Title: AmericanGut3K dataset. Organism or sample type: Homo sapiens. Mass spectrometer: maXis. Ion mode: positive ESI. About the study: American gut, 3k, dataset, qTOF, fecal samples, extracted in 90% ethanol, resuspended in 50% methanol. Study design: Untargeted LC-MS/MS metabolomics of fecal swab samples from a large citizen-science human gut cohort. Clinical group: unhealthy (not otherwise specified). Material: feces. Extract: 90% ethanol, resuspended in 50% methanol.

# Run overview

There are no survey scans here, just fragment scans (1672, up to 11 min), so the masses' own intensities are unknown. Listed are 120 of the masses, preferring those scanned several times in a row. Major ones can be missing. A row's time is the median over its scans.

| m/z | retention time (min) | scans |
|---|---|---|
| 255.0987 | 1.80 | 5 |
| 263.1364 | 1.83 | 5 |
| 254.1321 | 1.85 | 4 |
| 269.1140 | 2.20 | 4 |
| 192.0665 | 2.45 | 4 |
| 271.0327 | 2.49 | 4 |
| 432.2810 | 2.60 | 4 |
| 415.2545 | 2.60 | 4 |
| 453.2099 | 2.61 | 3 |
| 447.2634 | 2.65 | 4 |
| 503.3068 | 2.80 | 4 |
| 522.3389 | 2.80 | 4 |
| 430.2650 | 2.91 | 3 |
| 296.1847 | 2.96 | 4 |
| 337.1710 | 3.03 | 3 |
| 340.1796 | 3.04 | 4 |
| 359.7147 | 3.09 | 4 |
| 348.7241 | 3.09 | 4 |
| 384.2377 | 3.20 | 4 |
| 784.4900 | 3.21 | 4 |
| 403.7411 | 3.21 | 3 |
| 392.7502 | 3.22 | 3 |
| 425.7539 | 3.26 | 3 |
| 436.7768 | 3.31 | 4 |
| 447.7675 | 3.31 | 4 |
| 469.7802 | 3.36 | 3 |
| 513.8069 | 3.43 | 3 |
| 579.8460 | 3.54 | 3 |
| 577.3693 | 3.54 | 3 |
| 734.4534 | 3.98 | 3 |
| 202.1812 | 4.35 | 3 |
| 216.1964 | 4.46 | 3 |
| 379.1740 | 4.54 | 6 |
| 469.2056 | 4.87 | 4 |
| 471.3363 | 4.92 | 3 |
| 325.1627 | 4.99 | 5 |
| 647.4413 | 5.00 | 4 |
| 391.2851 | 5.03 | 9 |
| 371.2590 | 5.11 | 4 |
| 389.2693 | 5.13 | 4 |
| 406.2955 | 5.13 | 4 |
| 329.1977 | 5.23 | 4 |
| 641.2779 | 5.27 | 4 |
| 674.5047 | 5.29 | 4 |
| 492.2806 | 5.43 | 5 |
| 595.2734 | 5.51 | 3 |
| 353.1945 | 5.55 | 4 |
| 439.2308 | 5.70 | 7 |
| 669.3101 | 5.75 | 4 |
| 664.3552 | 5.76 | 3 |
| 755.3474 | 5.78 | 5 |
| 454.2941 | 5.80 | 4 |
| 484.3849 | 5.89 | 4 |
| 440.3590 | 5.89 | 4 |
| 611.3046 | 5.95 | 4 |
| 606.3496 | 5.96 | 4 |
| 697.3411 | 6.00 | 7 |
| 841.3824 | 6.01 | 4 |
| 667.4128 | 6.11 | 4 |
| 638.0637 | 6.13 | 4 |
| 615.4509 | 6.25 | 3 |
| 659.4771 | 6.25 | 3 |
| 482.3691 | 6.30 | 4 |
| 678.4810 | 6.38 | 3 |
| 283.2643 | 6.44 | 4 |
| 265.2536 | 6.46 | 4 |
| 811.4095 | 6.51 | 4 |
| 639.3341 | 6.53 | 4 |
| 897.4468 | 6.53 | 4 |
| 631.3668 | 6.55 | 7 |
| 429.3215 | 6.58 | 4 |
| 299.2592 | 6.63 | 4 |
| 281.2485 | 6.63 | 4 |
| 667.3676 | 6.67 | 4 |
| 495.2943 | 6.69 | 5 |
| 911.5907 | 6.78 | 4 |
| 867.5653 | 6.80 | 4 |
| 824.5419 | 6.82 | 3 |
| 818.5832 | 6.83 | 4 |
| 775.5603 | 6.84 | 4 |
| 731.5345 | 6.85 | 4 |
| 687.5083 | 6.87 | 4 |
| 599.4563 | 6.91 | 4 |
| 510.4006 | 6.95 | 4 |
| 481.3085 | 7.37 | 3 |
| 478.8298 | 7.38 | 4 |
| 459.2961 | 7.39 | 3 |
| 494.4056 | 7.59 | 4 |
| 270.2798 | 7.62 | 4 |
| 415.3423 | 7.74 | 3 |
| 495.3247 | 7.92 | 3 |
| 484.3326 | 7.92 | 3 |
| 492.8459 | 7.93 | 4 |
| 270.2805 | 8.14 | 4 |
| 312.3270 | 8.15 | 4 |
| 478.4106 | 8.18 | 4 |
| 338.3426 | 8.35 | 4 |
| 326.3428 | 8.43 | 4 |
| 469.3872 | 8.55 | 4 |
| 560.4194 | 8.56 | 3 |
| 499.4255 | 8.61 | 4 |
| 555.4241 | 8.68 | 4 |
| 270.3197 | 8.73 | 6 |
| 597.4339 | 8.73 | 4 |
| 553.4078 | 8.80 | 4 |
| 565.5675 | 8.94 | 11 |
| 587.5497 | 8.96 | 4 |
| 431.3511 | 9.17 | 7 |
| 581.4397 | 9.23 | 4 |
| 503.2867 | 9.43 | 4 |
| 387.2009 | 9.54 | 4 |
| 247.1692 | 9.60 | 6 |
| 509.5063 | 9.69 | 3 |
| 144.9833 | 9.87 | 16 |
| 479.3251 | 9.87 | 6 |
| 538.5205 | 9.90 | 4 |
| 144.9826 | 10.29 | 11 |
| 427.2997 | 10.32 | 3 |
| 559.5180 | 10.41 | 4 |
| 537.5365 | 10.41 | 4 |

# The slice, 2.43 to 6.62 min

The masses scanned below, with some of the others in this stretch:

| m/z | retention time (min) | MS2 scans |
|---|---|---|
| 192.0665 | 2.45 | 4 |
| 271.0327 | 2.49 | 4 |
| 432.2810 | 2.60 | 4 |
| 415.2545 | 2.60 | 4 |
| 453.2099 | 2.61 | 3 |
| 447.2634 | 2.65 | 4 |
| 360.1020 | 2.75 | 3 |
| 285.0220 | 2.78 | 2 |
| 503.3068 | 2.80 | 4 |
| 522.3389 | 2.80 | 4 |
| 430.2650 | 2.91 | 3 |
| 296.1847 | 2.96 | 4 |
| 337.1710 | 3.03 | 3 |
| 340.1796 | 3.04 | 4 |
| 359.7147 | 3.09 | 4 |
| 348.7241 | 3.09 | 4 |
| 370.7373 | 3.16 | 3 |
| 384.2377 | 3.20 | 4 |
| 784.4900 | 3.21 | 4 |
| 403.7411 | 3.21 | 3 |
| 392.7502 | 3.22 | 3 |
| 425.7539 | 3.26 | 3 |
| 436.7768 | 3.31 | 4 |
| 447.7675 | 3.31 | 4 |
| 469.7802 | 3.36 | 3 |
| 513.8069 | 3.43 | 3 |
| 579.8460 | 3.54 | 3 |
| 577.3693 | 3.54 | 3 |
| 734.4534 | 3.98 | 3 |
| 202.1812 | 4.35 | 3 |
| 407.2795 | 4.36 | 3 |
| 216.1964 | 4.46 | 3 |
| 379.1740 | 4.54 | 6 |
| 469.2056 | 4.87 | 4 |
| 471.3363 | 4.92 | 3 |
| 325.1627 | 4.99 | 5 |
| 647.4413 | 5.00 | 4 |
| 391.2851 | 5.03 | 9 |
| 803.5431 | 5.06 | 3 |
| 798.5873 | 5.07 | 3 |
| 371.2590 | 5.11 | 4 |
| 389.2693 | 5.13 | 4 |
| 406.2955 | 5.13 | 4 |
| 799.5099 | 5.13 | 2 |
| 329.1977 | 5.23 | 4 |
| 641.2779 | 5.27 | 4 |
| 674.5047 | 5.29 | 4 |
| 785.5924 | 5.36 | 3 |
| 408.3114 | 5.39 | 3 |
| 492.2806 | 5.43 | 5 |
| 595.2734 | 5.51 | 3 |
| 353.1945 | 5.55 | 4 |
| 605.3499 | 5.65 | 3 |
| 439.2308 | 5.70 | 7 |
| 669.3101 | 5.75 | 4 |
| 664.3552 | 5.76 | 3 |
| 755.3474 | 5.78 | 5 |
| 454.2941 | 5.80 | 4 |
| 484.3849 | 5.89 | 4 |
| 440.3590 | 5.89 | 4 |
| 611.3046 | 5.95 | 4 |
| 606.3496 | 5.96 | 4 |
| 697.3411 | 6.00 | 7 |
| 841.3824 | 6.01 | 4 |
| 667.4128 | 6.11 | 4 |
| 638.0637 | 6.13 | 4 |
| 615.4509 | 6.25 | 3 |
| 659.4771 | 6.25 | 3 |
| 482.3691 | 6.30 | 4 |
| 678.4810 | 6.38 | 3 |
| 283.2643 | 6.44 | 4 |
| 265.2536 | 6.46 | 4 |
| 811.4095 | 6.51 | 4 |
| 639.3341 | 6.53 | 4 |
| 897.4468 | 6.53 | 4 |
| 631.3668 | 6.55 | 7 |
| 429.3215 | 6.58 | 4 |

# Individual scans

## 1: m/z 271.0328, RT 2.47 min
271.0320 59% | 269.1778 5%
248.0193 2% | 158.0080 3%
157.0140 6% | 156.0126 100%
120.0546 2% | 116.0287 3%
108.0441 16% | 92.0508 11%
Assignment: [M+H]+, C9H10N4O2S2, Cc1nnc(NS(=O)(=O)c2ccc(N)cc2)s1, sulfamethizole [level 2] No standard was run, so an isomer is possible. (Benzenoids / Benzene and substituted derivatives).
Peak formulas, by exact mass: 271.0320 = C9H11N4O2S2+ precursor; 158.0080 = C6H8NS2+; 108.0441 = C6H6NO+

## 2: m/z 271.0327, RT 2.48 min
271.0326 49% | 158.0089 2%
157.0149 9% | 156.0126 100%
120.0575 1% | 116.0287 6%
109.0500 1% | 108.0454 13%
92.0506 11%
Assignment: C9H10N4O2S2, seen as [M+H]+. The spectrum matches sulfamethizole, Cc1nnc(NS(=O)(=O)c2ccc(N)cc2)s1 (MSI level 2). No standard was run, so an isomer is possible. Class: Benzenoids / Benzene and substituted derivatives.
Peak formulas, by exact mass: 271.0326 = C9H11N4O2S2+ precursor; 158.0089 = C6H8NS2+

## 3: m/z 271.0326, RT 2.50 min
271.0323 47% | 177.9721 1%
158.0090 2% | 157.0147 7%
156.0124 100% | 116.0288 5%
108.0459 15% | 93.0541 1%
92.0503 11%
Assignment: Neutral formula C9H10N4O2S2 ([M+H]+); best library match sulfamethizole, SMILES Cc1nnc(NS(=O)(=O)c2ccc(N)cc2)s1.
Peak formulas, by exact mass: 271.0323 = C9H11N4O2S2+ precursor; 158.0090 = C6H8NS2+; 92.0503 = C6H6N+ (*c1ccc(N)cc1)

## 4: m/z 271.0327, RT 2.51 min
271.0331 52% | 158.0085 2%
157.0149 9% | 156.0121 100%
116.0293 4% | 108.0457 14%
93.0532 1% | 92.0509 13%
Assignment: Level 2: sulfamethizole | C9H10N4O2S2 | [M+H]+ | Cc1nnc(NS(=O)(=O)c2ccc(N)cc2)s1 Regioisomers cannot be ruled out by MS2. (Benzenoids > Benzene and substituted derivatives).
Peak formulas, by exact mass: 271.0331 = C9H11N4O2S2+ precursor; 158.0085 = C6H8NS2+; 156.0121 = C6H6NO2S+ (*S(=O)(=O)c1ccc(N)cc1)

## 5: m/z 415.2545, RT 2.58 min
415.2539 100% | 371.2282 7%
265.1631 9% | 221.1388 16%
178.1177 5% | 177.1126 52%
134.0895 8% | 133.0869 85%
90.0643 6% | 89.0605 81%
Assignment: C18H38O10, seen as [M+H]+. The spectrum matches Nonaethylene glycol, OCCOCCOCCOCCOCCOCCOCCOCCOCCO (MSI level 2).
Peak formulas, by exact mass: 415.2539 = C18H39O10+ precursor; 371.2282 = C16H35O9+ (loss of C2H4O); 265.1631 = C12H25O6+ (*CCOCCOCCOCCOCCOCCO); 221.1388 = C10H21O5+ (*CCOCCOCCOCCOCCO); 177.1126 = C8H17O4+ (*CCOCCOCCOCCO); 89.0605 = C4H9O2+ (*CCOCCO)

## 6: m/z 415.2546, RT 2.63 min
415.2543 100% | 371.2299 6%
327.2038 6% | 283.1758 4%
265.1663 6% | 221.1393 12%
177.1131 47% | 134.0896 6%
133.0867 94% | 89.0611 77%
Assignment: Nonaethylene glycol, C18H38O10, [M+H]+, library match (level 2). SMILES O(CCOCCOCCOCCO)CCOCCOCCOCCOCCO.
Peak formulas, by exact mass: 415.2543 = C18H39O10+ precursor; 283.1758 = C12H27O7+ (*OCCOCCOCCOCCOCCOCCO)

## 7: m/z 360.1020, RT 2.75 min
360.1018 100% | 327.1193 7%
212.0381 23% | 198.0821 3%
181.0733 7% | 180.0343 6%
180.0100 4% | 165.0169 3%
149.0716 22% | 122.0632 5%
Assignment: Level 3: C17H17N3O4S | [M+H]+ | Omeprazole sulfide 5-carboxylic acid or isomer | c1c(OC)ccc2[nH]c(SCc3ncc(C(=O)O)c(OC)c3C)nc12.
Peak formulas, by exact mass: 360.1018 = C17H18N3O4S+ precursor; 327.1193 = C17H17N3O4+•; 212.0381 = C9H10NO3S+; 181.0733 = C9H11NO3+•; 180.0343 = C8H8N2OS+•; 149.0716 = C8H9N2O+

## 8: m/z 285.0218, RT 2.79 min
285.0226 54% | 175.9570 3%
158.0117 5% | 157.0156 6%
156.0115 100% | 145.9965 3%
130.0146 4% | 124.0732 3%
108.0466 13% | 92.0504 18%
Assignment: Tentative: Sulfachloropyridazine (C10H9ClN4O2S, [M+H]+), Nc1ccc(S(=O)(=O)Nc2ccc(Cl)nn2)cc1, or a close isomer. The spectrum does not separate it from Sulfaclozine (Nc1ccc(S(=O)(=O)Nc2cncc(Cl)n2)cc1).
Peak formulas, by exact mass: 285.0226 = C10H10ClN4O2S+ precursor; 156.0115 = C6H6NO2S+

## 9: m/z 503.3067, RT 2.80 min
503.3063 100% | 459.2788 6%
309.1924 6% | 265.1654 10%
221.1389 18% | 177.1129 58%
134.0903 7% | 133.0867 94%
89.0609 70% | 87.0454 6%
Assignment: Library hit: undecaethylene glycol; C22H46O12; [M+H]+; OCCOCCOCCOCCOCCOCCOCCOCCOCCOCCOCCO. Regioisomers cannot be ruled out by MS2.
Peak formulas, by exact mass: 503.3063 = C22H47O12+ precursor; 265.1654 = C12H25O6+ (*CCOCCOCCOCCOCCOCCO); 221.1389 = C10H21O5+ (*CCOCCOCCOCCOCCO); 177.1129 = C8H17O4+ (*CCOCCOCCOCCO)

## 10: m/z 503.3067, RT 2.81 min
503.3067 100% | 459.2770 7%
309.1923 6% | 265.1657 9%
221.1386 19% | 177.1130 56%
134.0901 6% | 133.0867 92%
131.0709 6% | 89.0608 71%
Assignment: Level 2: undecaethylene glycol | C22H46O12 | [M+H]+ | OCCOCCOCCOCCOCCOCCOCCOCCOCCOCCOCCO.
Peak formulas, by exact mass: 503.3067 = C22H47O12+ precursor; 265.1657 = C12H25O6+ (*CCOCCOCCOCCOCCOCCO); 221.1386 = C10H21O5+ (*CCOCCOCCOCCOCCO); 131.0709 = C6H11O3+

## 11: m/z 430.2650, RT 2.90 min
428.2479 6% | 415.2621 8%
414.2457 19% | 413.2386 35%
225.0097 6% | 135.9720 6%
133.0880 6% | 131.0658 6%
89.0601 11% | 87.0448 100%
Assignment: Ion C18H40NO10+, likely [M+NH4]+ of C18H36O10; structure open.
Peak formulas, by exact mass: 413.2386 = C18H37O10+ (loss of NH3); 89.0601 = C4H9O2+; 87.0448 = C4H7O2+
Chance of each structure for C18H36O10 [M+NH4]+: CC(=O)OCCOCCOCCOCCOCCOCCOCCOCCO (in silico), p=20%; other, p=80%

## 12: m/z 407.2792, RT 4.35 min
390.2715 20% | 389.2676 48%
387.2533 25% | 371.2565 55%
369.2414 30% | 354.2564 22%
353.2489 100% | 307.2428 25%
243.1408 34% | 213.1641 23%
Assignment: Ion formula C24H39O5+; adduct and structure open. Likely class: Steroids and steroid derivatives.
Peak formulas, by exact mass: 389.2676 = C24H37O4+ (loss of H2O); 371.2565 = C24H35O3+ (loss of 2 H2O); 354.2564 = C24H34O2+•; 353.2489 = C24H33O2+ (loss of 3 H2O); 307.2428 = C23H31+; 213.1641 = C16H21+

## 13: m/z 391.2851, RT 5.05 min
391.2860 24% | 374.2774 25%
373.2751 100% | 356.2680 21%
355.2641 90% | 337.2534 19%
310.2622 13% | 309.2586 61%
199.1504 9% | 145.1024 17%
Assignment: [M+H]+ of 12-Ketolithocholic acid (C24H38O4); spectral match. CC(CCC(=O)O)C1CCC2C3CCC4CC(O)CCC4(C)C3CC(=O)C12C.
Peak formulas, by exact mass: 391.2860 = C24H39O4+ precursor; 373.2751 = C24H37O3+ (loss of H2O); 355.2641 = C24H35O2+ (loss of 2 H2O); 337.2534 = C24H33O+ (loss of 3 H2O); 309.2586 = C23H33+

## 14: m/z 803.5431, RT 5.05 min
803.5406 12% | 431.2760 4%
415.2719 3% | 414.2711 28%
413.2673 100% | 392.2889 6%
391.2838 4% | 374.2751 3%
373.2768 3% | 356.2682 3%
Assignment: Comes out with scan 13, and the two masses fit one molecule, C24H38O4, as [M+H]+ there and [2M+Na]+ here. So this ion is probably C48H76NaO8+.
Peak formulas, by exact mass: 803.5406 = C48H76NaO8+ precursor; 391.2838 = C24H39O4+

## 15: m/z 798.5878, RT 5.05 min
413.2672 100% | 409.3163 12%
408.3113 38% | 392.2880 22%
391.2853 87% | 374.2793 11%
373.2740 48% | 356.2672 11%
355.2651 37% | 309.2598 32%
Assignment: Elutes with scan 13, and together they fit one molecule, C24H38O4, as [M+H]+ there and [2M+NH4]+ here. That would make the ion C48H80NO8+.
Peak formulas, by exact mass: 413.2672 = C26H37O4+; 408.3113 = C24H42NO4+; 391.2853 = C24H39O4+; 373.2740 = C24H37O3+

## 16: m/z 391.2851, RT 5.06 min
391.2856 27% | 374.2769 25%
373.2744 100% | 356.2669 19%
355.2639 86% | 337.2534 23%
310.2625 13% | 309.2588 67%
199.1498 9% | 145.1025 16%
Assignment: Putatively 12-Ketolithocholic acid (C24H38O4, [M+H]+): CC(CCC(=O)O)C1CCC2C3CCC4CC(O)CCC4(C)C3CC(=O)C12C Stereochemistry is not determined. (Lipids and lipid-like molecules > Steroids and steroid derivatives).
Peak formulas, by exact mass: 391.2856 = C24H39O4+ precursor; 373.2744 = C24H37O3+ (loss of H2O); 355.2639 = C24H35O2+ (loss of 2 H2O); 337.2534 = C24H33O+ (loss of 3 H2O); 309.2588 = C23H33+

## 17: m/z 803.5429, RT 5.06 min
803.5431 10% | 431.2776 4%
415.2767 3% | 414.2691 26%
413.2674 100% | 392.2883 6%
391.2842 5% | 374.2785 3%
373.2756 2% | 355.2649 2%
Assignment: Appears at about the same time as scan 13, and the two masses fit one molecule, C24H38O4, as [M+H]+ there and [2M+Na]+ here. The ion is then C48H76NaO8+.
Peak formulas, by exact mass: 803.5431 = C48H76NaO8+ precursor; 391.2842 = C24H39O4+

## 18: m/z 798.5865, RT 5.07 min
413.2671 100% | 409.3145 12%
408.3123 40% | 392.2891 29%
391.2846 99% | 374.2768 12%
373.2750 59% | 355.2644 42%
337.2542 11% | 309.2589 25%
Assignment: Appears at about the same time as scan 13, and together they fit one molecule, C24H38O4, as [M+H]+ there and [2M+NH4]+ here. That would make the ion C48H80NO8+.
Peak formulas, by exact mass: 413.2671 = C26H37O4+; 408.3123 = C24H42NO4+; 391.2846 = C24H39O4+; 355.2644 = C24H35O2+; 309.2589 = C23H33+

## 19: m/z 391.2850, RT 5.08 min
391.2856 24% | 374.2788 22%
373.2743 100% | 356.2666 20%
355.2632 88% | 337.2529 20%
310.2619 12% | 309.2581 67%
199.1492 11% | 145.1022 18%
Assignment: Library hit: 12-Ketolithocholic acid; C24H38O4; [M+H]+; CC(CCC(=O)O)C1CCC2C3CCC4CC(O)CCC4(C)C3CC(=O)C12C. (Steroids and steroid derivatives).
Peak formulas, by exact mass: 391.2856 = C24H39O4+ precursor; 373.2743 = C24H37O3+ (loss of H2O); 355.2632 = C24H35O2+ (loss of 2 H2O); 337.2529 = C24H33O+ (loss of 3 H2O); 309.2581 = C23H33+

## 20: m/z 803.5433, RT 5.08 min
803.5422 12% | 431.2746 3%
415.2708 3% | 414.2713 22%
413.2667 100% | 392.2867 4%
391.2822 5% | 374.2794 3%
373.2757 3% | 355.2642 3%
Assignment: Comes out with scan 13, and the two masses fit one molecule, C24H38O4, as [M+H]+ there and [2M+Na]+ here. So this ion is probably C48H76NaO8+.

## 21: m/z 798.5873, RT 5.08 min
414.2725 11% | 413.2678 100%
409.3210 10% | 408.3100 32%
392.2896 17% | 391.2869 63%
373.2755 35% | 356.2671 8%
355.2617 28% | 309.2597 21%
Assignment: Appears at about the same time as scan 13, and the two masses fit one molecule, C24H38O4, as [M+H]+ there and [2M+NH4]+ here. The ion is then C48H80NO8+.
Peak formulas, by exact mass: 413.2678 = C26H37O4+; 408.3100 = C24H42NO4+; 391.2869 = C27H37NO+•; 373.2755 = C27H35N+•; 355.2617 = C24H35O2+

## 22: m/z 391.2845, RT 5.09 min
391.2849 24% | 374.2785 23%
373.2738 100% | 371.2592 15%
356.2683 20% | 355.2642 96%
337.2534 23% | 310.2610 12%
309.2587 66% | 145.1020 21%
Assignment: [M+H]+ of C24H38O4. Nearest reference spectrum 12-Ketolithocholic acid, CC(CCC(=O)O)C1CCC2C3CCC4CC(O)CCC4(C)C3CC(=O)C12C; the fit is partial, so an isomer is as likely. Class: Lipids and lipid-like molecules / Steroids and steroid derivatives.
Peak formulas, by exact mass: 391.2849 = C24H39O4+ precursor; 373.2738 = C24H37O3+ (loss of H2O); 355.2642 = C24H35O2+ (loss of 2 H2O); 337.2534 = C24H33O+ (loss of 3 H2O); 309.2587 = C23H33+

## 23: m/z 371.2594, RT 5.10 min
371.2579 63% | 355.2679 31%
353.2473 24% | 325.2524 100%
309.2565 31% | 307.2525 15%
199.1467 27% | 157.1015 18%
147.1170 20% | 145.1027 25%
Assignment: Ion formula C24H35O3+; adduct and structure open. Possibly formed in the source.
Peak formulas, by exact mass: 371.2579 = C24H35O3+ precursor; 353.2473 = C24H33O2+ (loss of H2O); 325.2524 = C23H33O+ (loss of CH2O2); 309.2565 = C23H33+ (loss of CH2O3); 199.1467 = C15H19+; 157.1015 = C12H13+; 147.1170 = C11H15+

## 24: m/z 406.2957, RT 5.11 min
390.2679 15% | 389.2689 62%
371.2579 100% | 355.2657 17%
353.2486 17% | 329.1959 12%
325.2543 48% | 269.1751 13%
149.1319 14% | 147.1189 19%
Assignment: Ion C24H40NO4+, likely [M+NH4]+ of C24H36O4; structure open. Likely class: Steroids and steroid derivatives.
Peak formulas, by exact mass: 389.2689 = C24H37O4+ (loss of NH3); 371.2579 = C24H35O3+ (loss of H2O + NH3); 353.2486 = C24H33O2+ (loss of 2 H2O + NH3); 269.1751 = C15H25O4+; 149.1319 = C11H17+
Chance of each structure for C24H36O4 [M+NH4]+: 3,12-Diketocholanic acid, CC(CCC(=O)O)C1CCC2C3CCC4CC(=O)CCC4(C)C3CC(=O)C12C, p=45%; 3,7-Diketocholanic acid, CC(CCC(=O)O)C1CCC2C3C(=O)CC4CC(=O)CCC4(C)C3CCC12C, p=7%; other, p=48%

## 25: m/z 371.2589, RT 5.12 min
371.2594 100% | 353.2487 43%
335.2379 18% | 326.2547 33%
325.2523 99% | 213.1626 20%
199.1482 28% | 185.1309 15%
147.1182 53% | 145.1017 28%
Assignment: Appears at about the same time as scan 24, and the two masses fit one molecule, C24H36O4, as [M+NH4]+ there and [M+H-H2O]+ here. That would make the ion C24H35O3+.
Peak formulas, by exact mass: 371.2594 = C24H35O3+ precursor; 353.2487 = C24H33O2+ (loss of H2O); 335.2379 = C24H31O+ (loss of 2 H2O); 325.2523 = C23H33O+ (loss of CH2O2); 213.1626 = C16H21+; 199.1482 = C15H19+; 185.1309 = C14H17+; 145.1017 = C11H13+

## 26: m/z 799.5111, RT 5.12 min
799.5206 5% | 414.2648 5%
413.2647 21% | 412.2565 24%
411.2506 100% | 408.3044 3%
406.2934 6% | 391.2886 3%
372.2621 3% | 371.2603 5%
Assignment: Appears at about the same time as scan 24, and together they fit one molecule, C24H36O4, as [M+NH4]+ there and [2M+Na]+ here. So this ion is probably C48H72NaO8+.
Peak formulas, by exact mass: 413.2647 = C24H38NaO4+

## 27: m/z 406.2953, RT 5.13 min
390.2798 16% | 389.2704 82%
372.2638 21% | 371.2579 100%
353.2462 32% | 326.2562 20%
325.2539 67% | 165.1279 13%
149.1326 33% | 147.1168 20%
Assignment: Ion C24H40NO4+, likely [M+NH4]+ of C24H36O4; structure open. Likely class: Steroids and steroid derivatives.
Peak formulas, by exact mass: 371.2579 = C24H35O3+ (loss of H2O + NH3); 353.2462 = C24H33O2+ (loss of 2 H2O + NH3); 325.2539 = C23H33O+; 165.1279 = C11H17O+; 149.1326 = C11H17+; 147.1168 = C11H15+
Chance of each structure for C24H36O4 [M+NH4]+: 3,12-Diketocholanic acid, CC(CCC(=O)O)C1CCC2C3CCC4CC(=O)CCC4(C)C3CC(=O)C12C, p=40%; 3,7-Diketocholanic acid, CC(CCC(=O)O)C1CCC2C3C(=O)CC4CC(=O)CCC4(C)C3CCC12C, p=3%; other, p=57%

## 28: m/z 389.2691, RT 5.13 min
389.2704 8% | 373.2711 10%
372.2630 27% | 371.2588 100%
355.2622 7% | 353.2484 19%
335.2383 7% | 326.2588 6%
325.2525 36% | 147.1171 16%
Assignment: Elutes with scan 24, and together they fit one molecule, C24H36O4, as [M+NH4]+ there and [M+H]+ here. The ion is then C24H37O4+.
Peak formulas, by exact mass: 389.2704 = C24H37O4+ precursor; 371.2588 = C24H35O3+ (loss of H2O); 353.2484 = C24H33O2+ (loss of 2 H2O); 335.2383 = C24H31O+ (loss of 3 H2O); 325.2525 = C23H33O+ (loss of CH2O2 + H2O); 147.1171 = C11H15+

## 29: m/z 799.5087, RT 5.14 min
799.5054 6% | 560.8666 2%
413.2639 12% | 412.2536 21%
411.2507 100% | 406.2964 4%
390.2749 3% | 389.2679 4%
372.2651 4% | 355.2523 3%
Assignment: Comes out with scan 24, and the two masses fit one molecule, C24H36O4, as [M+NH4]+ there and [2M+Na]+ here. That would make the ion C48H72NaO8+.
Peak formulas, by exact mass: 799.5054 = C48H72NaO8+ precursor; 413.2639 = C24H38NaO4+

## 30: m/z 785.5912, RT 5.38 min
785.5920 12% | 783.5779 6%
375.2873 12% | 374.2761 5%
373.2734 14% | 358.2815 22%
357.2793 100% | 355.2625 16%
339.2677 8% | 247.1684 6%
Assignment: Ion formula C48H81O8+; adduct and structure open. Likely class: Steroids and steroid derivatives.
Peak formulas, by exact mass: 785.5920 = C48H81O8+ precursor; 375.2873 = C24H39O3+; 373.2734 = C24H37O3+; 357.2793 = C24H37O2+; 355.2625 = C24H35O2+; 339.2677 = C24H35O+; 247.1684 = C16H23O2+

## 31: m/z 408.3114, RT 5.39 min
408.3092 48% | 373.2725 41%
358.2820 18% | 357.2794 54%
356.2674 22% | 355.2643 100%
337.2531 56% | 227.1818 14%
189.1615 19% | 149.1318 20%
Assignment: Ion formula C24H42NO4+; adduct and structure open. Likely class: Steroids and steroid derivatives.
Peak formulas, by exact mass: 408.3092 = C24H42NO4+ precursor; 373.2725 = C24H37O3+ (loss of H2O + NH3); 355.2643 = C24H35O2+ (loss of 2 H2O + NH3); 337.2531 = C24H33O+; 149.1318 = C11H17+
Chance of each structure for C24H38O4 [M+NH4]+: 7alpha-hydroxy-3-oxo-5beta-cholan-24-oate, CC(CCC(=O)O)C1CCC2C3C(O)CC4CC(=O)CCC4(C)C3CCC12C, p=18%; 3a,7k-chenodeoxy-cholic-acid, CC(CCC(=O)O)C1CCC2C3C(=O)CC4CC(O)CCC4(C)C3CCC12C, p=10%; 12alpha-hydroxy-3-oxo-5beta-cholan-24-oate, CC(CCC(=O)O)C1CCC2C3CCC4CC(=O)CCC4(C)C3CC(O)C12C, p=8%; other, p=64%

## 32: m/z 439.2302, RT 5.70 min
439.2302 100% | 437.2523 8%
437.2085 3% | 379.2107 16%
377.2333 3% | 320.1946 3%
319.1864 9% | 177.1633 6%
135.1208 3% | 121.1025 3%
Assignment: Ion C21H36NaO8+, likely [M+Na]+ of C21H36O8; structure open. Likely class: Carboxylic acids and derivatives.
Peak formulas, by exact mass: 439.2302 = C21H36NaO8+ precursor; 319.1864 = C17H28NaO4+; 177.1633 = C13H21+

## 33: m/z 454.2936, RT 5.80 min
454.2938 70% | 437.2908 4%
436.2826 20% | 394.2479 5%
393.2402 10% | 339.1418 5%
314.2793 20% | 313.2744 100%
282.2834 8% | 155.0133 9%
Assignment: Fragments are those of a lysophosphatidylethanolamine. Mass fits LPE 16:0, C21H44NO7P, as [M+H]+. Branching and the place of the chain on the backbone are not determined.
Peak formulas, by exact mass: 454.2938 = C21H45NO7P+ precursor; 436.2826 = C21H43NO6P+ (loss of H2O); 393.2402 = C19H38O6P+ (loss of C2H7NO); 313.2744 = C19H37O3+

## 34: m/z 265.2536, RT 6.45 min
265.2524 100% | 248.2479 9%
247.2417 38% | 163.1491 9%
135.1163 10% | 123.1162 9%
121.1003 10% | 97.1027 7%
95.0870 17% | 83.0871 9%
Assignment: Ion formula C18H33O+; adduct and structure open. Likely class: Fatty Acyls.
Peak formulas, by exact mass: 265.2524 = C18H33O+ precursor; 247.2417 = C18H31+ (loss of H2O); 135.1163 = C10H15+; 123.1162 = C9H15+; 121.1003 = C9H13+

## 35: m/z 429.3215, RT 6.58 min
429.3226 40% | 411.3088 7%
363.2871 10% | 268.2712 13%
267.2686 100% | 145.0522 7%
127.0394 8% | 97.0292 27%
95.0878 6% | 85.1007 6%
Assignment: Ion formula C24H45O6+; adduct and structure open.
Peak formulas, by exact mass: 429.3226 = C24H45O6+ precursor; 411.3088 = C24H43O5+ (loss of H2O); 363.2871 = C23H39O3+; 267.2686 = C18H35O+; 127.0394 = C6H7O3+; 97.0292 = C5H5O2+; 85.1007 = C6H13+

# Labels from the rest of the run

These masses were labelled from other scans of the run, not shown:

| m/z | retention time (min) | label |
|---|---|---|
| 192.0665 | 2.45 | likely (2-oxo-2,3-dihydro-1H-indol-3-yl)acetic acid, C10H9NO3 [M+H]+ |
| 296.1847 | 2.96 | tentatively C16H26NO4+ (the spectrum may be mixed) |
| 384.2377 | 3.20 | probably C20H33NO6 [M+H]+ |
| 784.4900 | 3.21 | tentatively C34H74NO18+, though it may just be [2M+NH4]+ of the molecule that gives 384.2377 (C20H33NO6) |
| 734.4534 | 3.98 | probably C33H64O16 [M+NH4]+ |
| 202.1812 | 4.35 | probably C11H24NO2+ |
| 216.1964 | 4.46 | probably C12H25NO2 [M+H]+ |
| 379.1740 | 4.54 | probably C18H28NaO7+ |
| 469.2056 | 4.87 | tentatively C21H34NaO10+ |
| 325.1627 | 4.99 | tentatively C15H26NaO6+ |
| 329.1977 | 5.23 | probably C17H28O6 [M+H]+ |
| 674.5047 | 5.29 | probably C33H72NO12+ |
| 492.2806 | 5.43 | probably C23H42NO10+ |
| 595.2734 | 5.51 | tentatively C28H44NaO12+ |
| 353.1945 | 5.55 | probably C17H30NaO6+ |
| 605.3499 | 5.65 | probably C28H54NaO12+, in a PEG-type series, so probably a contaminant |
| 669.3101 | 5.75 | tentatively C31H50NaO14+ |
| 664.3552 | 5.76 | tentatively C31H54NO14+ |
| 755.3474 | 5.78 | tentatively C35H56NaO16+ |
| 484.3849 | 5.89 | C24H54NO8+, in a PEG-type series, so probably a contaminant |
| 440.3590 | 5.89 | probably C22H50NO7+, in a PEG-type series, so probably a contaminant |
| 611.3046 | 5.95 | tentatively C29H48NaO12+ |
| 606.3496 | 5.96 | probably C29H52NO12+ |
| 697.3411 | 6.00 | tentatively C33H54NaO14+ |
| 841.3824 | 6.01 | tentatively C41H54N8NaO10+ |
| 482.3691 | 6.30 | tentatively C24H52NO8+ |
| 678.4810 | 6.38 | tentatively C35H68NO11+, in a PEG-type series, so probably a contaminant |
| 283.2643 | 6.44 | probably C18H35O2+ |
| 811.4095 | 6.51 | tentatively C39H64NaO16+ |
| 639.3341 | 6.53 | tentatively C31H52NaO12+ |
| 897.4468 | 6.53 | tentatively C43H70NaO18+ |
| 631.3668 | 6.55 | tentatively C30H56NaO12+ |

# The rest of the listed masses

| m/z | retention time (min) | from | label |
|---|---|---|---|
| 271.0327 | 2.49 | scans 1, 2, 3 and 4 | putatively sulfamethizole, C9H10N4O2S2 [M+H]+, often an added standard |
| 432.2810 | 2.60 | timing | probably [M+NH4]+ of the molecule that gives 415.2545 (putatively Nonaethylene glycol), usually a lab contaminant |
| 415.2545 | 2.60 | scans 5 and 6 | putatively Nonaethylene glycol, C18H38O10 [M+H]+, usually a lab contaminant |
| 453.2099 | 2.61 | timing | probably [M+K]+ of the molecule that gives 415.2545 (putatively Nonaethylene glycol), usually a lab contaminant |
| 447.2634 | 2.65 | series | likely an ethoxylated polymer, in a series with steps of C2H4O |
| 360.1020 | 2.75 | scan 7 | tentatively Omeprazole sulfide 5-carboxylic acid or an isomer, C17H17N3O4S [M+H]+ |
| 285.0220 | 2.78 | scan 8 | tentatively Sulfachloropyridazine or an isomer, C10H9ClN4O2S [M+H]+, often an added standard |
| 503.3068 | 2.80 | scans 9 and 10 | putatively undecaethylene glycol, C22H46O12 [M+H]+, usually a lab contaminant |
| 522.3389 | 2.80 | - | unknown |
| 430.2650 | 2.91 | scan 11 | probably C18H36O10 [M+NH4]+ |
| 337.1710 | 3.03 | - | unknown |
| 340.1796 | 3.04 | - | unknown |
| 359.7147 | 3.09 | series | likely an ethoxylated polymer, in a series with steps of C2H4O |
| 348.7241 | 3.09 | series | likely an ethoxylated polymer, in a series with steps of C2H4O |
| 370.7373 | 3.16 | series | likely an ethoxylated polymer, in a series with steps of C2H4O |
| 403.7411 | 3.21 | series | likely an ethoxylated polymer, in a series with steps of C2H4O |
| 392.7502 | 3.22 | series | likely an ethoxylated polymer, in a series with steps of C2H4O |
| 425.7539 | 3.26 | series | likely an ethoxylated polymer, in a series with steps of C2H4O |
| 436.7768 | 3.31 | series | likely an ethoxylated polymer, in a series with steps of C2H4O |
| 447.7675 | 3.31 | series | likely an ethoxylated polymer, in a series with steps of C2H4O |
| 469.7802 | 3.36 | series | likely an ethoxylated polymer, in a series with steps of C2H4O |
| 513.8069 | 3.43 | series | likely an ethoxylated polymer, in a series with steps of C2H4O |
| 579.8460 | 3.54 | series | likely an ethoxylated polymer, in a series with steps of C2H4O |
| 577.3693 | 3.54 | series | likely an ethoxylated polymer, in a series with steps of C2H4O |
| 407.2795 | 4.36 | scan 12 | C24H39O5+ |
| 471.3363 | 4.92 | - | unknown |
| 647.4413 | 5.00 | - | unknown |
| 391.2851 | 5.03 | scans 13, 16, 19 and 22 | putatively 12-Ketolithocholic acid, C24H38O4 [M+H]+ |
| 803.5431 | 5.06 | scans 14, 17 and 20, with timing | probably [2M+Na]+ of the molecule that gives 391.2851 (putatively 12-Ketolithocholic acid) |
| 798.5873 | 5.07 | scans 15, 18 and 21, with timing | probably [2M+NH4]+ of the molecule that gives 391.2851 (putatively 12-Ketolithocholic acid) |
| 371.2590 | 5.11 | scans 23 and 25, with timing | probably [M+H-H2O]+ of the molecule that gives 406.2955 (C24H36O4) |
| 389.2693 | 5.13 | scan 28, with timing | probably [M+H]+ of the molecule that gives 406.2955 (C24H36O4) |
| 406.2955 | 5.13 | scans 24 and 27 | probably C24H36O4 [M+NH4]+ |
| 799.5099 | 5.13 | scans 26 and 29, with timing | probably [2M+Na]+ of the molecule that gives 406.2955 (C24H36O4) |
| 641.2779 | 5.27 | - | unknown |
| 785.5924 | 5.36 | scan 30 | C48H81O8+ |
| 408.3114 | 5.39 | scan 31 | C24H42NO4+ |
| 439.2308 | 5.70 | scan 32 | probably C21H36O8 [M+Na]+ |
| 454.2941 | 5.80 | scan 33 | LPE 16:0, C21H44NO7P [M+H]+ |
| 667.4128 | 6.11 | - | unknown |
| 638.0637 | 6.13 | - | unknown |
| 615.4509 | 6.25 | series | likely an ethoxylated polymer, in a series with steps of C2H4O |
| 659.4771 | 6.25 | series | likely an ethoxylated polymer, in a series with steps of C2H4O |
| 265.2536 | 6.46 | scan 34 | C18H33O+ |
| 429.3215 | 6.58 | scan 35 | C24H45O6+ |

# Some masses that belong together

- At 2.60 min, 3 masses probably come from one molecule, putatively Nonaethylene glycol (C18H38O10), usually a lab contaminant: 415.2545 [M+H]+, 432.2810 [M+NH4]+ and 453.2099 [M+K]+.
- At 5.03 min, 3 masses probably come from one molecule, putatively 12-Ketolithocholic acid (C24H38O4): 391.2851 [M+H]+, 803.5431 [2M+Na]+ and 798.5873 [2M+NH4]+.
- At 5.13 min, 4 masses probably come from one molecule, C24H36O4: 406.2955 [M+NH4]+, 389.2693 [M+H]+, 371.2590 [M+H-H2O]+ and 799.5099 [2M+Na]+.